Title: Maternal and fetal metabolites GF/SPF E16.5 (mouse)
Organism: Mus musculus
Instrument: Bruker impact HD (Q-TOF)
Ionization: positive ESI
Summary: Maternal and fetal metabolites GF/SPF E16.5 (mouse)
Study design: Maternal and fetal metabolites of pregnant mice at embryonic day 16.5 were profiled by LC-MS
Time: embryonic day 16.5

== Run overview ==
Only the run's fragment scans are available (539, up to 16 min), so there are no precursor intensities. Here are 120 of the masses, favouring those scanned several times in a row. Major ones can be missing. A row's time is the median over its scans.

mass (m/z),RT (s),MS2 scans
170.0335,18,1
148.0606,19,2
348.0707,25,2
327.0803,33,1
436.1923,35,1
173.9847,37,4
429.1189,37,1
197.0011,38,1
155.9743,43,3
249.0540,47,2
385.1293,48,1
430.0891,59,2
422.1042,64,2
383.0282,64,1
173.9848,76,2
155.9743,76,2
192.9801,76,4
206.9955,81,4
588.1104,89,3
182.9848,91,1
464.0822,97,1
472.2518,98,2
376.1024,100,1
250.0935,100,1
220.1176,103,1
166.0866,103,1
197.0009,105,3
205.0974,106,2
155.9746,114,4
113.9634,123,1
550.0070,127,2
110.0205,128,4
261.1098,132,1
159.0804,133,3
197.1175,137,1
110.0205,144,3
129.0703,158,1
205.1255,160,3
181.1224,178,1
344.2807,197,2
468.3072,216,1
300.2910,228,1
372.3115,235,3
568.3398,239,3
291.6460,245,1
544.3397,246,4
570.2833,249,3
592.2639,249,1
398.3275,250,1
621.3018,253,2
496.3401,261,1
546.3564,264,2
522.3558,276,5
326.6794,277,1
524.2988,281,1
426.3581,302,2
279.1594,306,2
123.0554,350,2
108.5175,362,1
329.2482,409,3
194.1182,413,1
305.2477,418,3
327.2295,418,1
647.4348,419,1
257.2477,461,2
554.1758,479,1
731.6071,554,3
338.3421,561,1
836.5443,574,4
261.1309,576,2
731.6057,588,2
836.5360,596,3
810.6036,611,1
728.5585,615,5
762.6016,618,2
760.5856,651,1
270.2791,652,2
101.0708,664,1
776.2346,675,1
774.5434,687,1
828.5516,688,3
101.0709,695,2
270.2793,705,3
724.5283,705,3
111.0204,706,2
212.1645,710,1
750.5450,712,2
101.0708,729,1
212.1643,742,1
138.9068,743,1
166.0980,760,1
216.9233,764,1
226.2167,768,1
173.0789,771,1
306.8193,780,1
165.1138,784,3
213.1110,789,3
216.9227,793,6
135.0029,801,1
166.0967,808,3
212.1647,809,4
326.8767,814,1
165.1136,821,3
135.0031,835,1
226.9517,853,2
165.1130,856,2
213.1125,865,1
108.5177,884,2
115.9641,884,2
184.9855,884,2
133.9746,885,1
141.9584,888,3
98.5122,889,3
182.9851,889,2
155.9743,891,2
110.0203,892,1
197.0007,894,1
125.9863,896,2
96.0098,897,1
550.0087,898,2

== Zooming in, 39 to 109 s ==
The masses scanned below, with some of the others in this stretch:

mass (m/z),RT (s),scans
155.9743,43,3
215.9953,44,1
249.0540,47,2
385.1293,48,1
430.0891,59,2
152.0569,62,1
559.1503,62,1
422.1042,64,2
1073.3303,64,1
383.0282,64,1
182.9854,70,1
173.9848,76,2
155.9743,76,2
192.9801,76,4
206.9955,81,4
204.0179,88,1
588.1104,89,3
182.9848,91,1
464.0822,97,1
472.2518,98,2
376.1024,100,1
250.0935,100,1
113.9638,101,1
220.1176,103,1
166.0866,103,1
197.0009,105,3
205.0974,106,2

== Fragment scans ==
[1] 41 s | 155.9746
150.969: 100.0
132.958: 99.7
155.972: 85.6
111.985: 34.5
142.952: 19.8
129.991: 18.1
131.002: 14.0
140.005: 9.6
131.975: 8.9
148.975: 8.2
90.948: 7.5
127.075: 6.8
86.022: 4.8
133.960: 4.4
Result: Likely inorganic or metal-containing ion.

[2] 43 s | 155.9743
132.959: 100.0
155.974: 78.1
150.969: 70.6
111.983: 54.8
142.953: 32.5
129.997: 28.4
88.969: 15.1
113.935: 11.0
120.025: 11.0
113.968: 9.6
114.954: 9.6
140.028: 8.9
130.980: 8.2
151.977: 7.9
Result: Likely inorganic or metal-containing ion.

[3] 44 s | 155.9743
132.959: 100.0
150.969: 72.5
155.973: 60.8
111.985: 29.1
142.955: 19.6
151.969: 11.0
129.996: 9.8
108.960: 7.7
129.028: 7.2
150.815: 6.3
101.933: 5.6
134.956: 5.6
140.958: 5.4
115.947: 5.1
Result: Likely inorganic or metal-containing ion.

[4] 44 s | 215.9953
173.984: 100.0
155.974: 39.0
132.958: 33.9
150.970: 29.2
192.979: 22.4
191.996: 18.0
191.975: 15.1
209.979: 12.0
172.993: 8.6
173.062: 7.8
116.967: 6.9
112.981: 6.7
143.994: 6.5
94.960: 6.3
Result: Likely inorganic or metal-containing ion.

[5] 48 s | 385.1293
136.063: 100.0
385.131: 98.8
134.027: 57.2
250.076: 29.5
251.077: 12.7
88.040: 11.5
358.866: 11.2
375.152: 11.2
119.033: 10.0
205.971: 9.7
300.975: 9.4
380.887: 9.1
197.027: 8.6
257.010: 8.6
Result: [M+H]+ of C14H20N6O5S; best candidate, uncertain: S-adenosylhomocysteine, Nc1ncnc2c1ncn2C1OC(CSCCC(N)C(=O)O)C(O)C1O.
Possible structures for C14H20N6O5S [M+H]+ (probability):
- 58% S-adenosylhomocysteine, Nc1ncnc2c1ncn2C1OC(CSCCC(N)C(=O)O)C(O)C1O
- 4% Nc1ncnc2c1ncn2C1OC(C(S)CCC(N)C(=O)O)C(O)C1O
- 3% COC(=O)C(N)CSCC1OC(n2cnc3c(N)ncnc32)C(O)C1O (in silico)
- 35% none of these
Peak assignments:
- m/z 88.040 C3H6NO2+
- m/z 119.033 C4H7O4+
- m/z 134.027 C4H8NO2S+
- m/z 136.063 C7H8N2O+•
- m/z 197.027 C9H9O3S+ (C5H12N6O2 lost)
- m/z 250.076 C10H12N5OS+ (C4H9NO4 lost)
- m/z 385.131 C14H21N6O5S+ precursor

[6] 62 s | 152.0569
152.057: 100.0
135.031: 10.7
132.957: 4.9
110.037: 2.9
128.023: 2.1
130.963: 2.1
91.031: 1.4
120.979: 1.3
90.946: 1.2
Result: Ion formula probably C5H6N5O+.

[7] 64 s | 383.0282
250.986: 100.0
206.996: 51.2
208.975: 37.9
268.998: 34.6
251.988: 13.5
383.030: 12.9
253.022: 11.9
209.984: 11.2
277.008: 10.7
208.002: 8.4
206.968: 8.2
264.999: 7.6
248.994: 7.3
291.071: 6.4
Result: Candidate ion formulas, none certain: C11H16N2O9PS+, score 0.09. Losses from the precursor: C5H8O4 to 250.986, C6H8O6 to 206.996.

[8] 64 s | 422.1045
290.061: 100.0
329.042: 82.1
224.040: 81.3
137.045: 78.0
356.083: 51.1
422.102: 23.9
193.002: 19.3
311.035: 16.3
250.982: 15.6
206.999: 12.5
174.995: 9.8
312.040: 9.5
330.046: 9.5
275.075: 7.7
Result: Losses from the precursor: C5H8O4 to 290.061.

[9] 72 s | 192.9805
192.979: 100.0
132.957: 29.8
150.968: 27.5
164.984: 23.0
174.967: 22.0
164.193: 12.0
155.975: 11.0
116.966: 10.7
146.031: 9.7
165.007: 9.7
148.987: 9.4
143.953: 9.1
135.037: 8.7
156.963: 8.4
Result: Losses from the precursor: CO to 164.984.

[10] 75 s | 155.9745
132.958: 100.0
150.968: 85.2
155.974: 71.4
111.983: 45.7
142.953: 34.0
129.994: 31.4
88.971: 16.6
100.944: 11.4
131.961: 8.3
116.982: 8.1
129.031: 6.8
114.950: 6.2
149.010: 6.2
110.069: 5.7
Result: Likely inorganic or metal-containing ion.

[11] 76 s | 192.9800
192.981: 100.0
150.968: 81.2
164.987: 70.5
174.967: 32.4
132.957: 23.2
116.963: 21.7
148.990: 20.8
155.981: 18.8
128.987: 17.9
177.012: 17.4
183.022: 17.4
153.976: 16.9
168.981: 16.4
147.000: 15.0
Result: Losses from the precursor: C2H2O to 150.968, CO2 to 148.990.

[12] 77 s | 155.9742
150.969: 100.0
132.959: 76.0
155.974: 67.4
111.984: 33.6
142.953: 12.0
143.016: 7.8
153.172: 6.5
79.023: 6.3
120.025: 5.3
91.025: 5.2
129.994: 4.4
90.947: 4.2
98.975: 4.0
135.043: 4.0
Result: Likely inorganic or metal-containing ion.

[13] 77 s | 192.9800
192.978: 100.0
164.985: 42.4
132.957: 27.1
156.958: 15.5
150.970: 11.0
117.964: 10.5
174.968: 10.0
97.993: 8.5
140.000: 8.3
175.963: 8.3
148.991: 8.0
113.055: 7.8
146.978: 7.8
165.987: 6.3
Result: Losses from the precursor: H2O to 174.968, CO to 164.985, 2 H2O to 156.958, CO2 to 148.991.

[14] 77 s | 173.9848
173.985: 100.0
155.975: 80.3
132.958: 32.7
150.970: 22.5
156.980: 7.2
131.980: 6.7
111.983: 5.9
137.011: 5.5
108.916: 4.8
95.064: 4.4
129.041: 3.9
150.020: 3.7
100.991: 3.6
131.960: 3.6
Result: Likely inorganic or metal-containing ion.

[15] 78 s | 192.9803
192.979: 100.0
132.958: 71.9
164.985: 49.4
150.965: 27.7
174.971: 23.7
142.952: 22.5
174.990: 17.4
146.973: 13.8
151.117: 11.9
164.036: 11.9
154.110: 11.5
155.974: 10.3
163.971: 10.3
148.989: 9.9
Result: Ion formula probably C5H5O6S+.

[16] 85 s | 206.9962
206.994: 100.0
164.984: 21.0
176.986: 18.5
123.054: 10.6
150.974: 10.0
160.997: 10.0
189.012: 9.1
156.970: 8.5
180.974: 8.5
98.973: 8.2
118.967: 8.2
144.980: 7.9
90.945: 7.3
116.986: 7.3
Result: Losses from the precursor: CH2O to 176.986, C2H2O to 164.984.

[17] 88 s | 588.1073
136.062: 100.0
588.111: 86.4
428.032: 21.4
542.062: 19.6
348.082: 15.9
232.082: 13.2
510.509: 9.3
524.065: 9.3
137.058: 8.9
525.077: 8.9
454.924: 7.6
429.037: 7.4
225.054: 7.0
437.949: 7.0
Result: Ion C17H28N5O14P2+, likely [M+H]+ of C17H27N5O14P2; structure open.
Possible structures for C17H27N5O14P2 [M+H]+ (probability):
- 38% Nc1ncnc2c1ncn2C1OC(COP(=O)(O)CP(=O)(O)OC2OC(CO)C(O)C(O)C2O)C(O)C1O
- 11% CCOC1OC(COP(=O)(O)OP(=O)(O)OCC2OC(n3cnc4c(N)ncnc43)C(O)C2O)C(O)C1O
- 6% Nc1ncnc2c1ncn2C1OC(COP(=O)(O)OP(=O)(O)OC2CC(CO)C(O)C(O)C2O)C(O)C1O
- 45% none of these
Peak assignments:
- m/z 136.062 C5H6N5+
- m/z 525.077 C16H23N4O12P2+ (CH5NO2 lost)
- m/z 588.111 C17H28N5O14P2+ precursor

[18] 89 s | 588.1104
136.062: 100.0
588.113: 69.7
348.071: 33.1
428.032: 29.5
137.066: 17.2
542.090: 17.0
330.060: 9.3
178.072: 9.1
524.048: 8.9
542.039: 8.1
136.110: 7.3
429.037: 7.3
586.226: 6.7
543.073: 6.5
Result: [M+H]+ of C17H27N5O14P2; a weak lead is CCOC1OC(COP(=O)(O)OP(=O)(O)OCC2OC(n3cnc4c(N)ncnc43)C(O)C2O)C(O)C1O or something close to it.
Peak assignments:
- m/z 136.062 C5H6N5+
- m/z 524.048 C16H20N3O13P2+
- m/z 588.113 C17H28N5O14P2+ precursor

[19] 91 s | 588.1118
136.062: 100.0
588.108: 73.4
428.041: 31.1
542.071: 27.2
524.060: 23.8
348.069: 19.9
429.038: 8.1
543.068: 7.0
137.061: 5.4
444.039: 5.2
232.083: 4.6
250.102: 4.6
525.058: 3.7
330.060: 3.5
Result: Likely CCOC1OC(COP(=O)(O)OP(=O)(O)OCC2OC(n3cnc4c(N)ncnc43)C(O)C2O)C(O)C1O or a close isomer (C17H27N5O14P2, [M+H]+).
Peak assignments:
- m/z 250.102 C8H16N3O6+
- m/z 588.108 C17H28N5O14P2+ precursor

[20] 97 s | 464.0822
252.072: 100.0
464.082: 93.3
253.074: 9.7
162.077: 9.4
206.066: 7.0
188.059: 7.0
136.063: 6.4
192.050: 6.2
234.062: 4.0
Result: C14H18N5O11P, seen as [M+H]+. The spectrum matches 2-[[9-[(2S,3S,4R,5R)-3,4-dihydroxy-5-(phosphonooxymethyl)oxolan-2-yl]purin-6-yl]amino]butanedioic acid, O=C(O)CC(Nc1ncnc2c1ncn2C1OC(COP(=O)(O)O)C(O)C1O)C(=O)O (MSI level 2).
Peak assignments:
- m/z 162.077 C7H8N5+
- m/z 464.082 C14H19N5O11P+ precursor

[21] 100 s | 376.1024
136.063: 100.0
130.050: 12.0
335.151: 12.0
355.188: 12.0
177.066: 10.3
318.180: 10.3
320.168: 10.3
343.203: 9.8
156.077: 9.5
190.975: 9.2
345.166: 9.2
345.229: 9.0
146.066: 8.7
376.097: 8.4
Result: By mass alone: 130.050 C5H8NO3+.

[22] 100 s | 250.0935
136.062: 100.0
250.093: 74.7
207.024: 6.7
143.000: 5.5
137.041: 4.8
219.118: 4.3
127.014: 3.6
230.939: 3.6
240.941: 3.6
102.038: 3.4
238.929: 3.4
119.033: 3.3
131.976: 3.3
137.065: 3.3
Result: Ion formula probably C10H12N5O3+.
Peak assignments:
- m/z 136.062 C5H6N5+ (C5H6O3 lost)
- m/z 250.093 C10H12N5O3+ precursor

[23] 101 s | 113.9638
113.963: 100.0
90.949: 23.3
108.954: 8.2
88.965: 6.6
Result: Probably not a sample metabolite as such: iron adduct ion, FeC2H4NO+. This scan alone may not settle the call.

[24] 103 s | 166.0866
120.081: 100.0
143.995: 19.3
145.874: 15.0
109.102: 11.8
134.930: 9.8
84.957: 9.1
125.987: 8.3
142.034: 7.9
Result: [M+H]+ of C9H11NO2; best candidate, uncertain: Phenylalanine, NC(Cc1ccccc1)C(=O)O. This scan alone may not settle the call.
Possible structures for C9H11NO2 [M+H]+ (probability):
- 69% Phenylalanine, NC(Cc1ccccc1)C(=O)O
- 31% none of these
Peak assignments:
- m/z 120.081 C8H10N+ (CH2O2 lost)

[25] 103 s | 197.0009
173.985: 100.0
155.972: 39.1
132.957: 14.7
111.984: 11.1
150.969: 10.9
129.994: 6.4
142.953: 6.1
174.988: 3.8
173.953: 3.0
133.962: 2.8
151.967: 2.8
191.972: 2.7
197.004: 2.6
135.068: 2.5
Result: Likely inorganic or metal-containing ion.

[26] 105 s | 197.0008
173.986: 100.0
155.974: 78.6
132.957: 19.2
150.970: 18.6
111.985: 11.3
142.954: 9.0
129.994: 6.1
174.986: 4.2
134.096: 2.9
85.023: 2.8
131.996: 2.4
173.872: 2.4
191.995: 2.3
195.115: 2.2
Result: Likely inorganic or metal-containing ion.

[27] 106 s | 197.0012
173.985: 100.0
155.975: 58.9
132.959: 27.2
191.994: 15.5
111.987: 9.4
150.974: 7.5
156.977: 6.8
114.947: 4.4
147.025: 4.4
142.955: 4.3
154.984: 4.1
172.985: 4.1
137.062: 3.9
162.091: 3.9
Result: Likely inorganic or metal-containing ion.

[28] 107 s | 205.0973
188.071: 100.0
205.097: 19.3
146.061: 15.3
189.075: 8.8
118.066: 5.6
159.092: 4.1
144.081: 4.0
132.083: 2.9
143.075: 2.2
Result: Neutral formula C11H12N2O2 ([M+H]+); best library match Tryptophan, SMILES NC(Cc1c[nH]c2ccccc12)C(=O)O. The isomer O=C(O)CNCc1c[nH]c2ccccc12 fits about as well.
Peak assignments:
- m/z 118.066 C8H8N+ (C3H5NO2 lost)
- m/z 144.081 C10H10N+ (CH3NO2 lost)
- m/z 159.092 C10H11N2+ (CH2O2 lost)
- m/z 188.071 C11H10NO2+ (NH3 lost)
- m/z 205.097 C11H13N2O2+ precursor

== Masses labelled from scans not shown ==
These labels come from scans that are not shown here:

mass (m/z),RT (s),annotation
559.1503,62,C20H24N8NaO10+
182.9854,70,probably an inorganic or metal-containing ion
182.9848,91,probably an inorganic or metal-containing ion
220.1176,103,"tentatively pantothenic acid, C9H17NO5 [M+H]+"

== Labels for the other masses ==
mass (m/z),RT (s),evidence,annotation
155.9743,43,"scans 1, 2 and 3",probably an inorganic or metal-containing ion
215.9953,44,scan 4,probably an inorganic or metal-containing ion
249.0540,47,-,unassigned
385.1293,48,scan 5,"tentatively S-adenosylhomocysteine, C14H20N6O5S [M+H]+"
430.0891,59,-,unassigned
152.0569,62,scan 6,tentatively C5H6N5O+
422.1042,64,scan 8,unassigned
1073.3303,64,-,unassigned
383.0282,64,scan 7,unassigned
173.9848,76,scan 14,probably an inorganic or metal-containing ion
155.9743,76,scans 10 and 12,probably an inorganic or metal-containing ion
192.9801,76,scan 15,tentatively C5H5O6S+
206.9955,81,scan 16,unassigned
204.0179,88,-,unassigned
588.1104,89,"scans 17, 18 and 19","likely CCOC1OC(COP(=O)(O)OP(=O)(O)OCC2OC(n3cnc4c(N)ncnc43)C(O)C2O)C(O)C1O or an isomer, C17H27N5O14P2 [M+H]+"
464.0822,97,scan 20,"putatively 2-[[9-[(2S,3S,4R,5R)-3,4-dihydroxy-5-(phosphonooxymethyl)oxolan-2-yl]purin-6-yl]amino]butanedioic acid, C14H18N5O11P [M+H]+"
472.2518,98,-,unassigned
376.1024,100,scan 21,unassigned
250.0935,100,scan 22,tentatively C10H12N5O3+
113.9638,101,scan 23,probably an iron adduct ion
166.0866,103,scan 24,"tentatively Phenylalanine, C9H11NO2 [M+H]+"
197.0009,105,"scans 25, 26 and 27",probably an inorganic or metal-containing ion
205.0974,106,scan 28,"putatively Tryptophan or an isomer, C11H12N2O2 [M+H]+"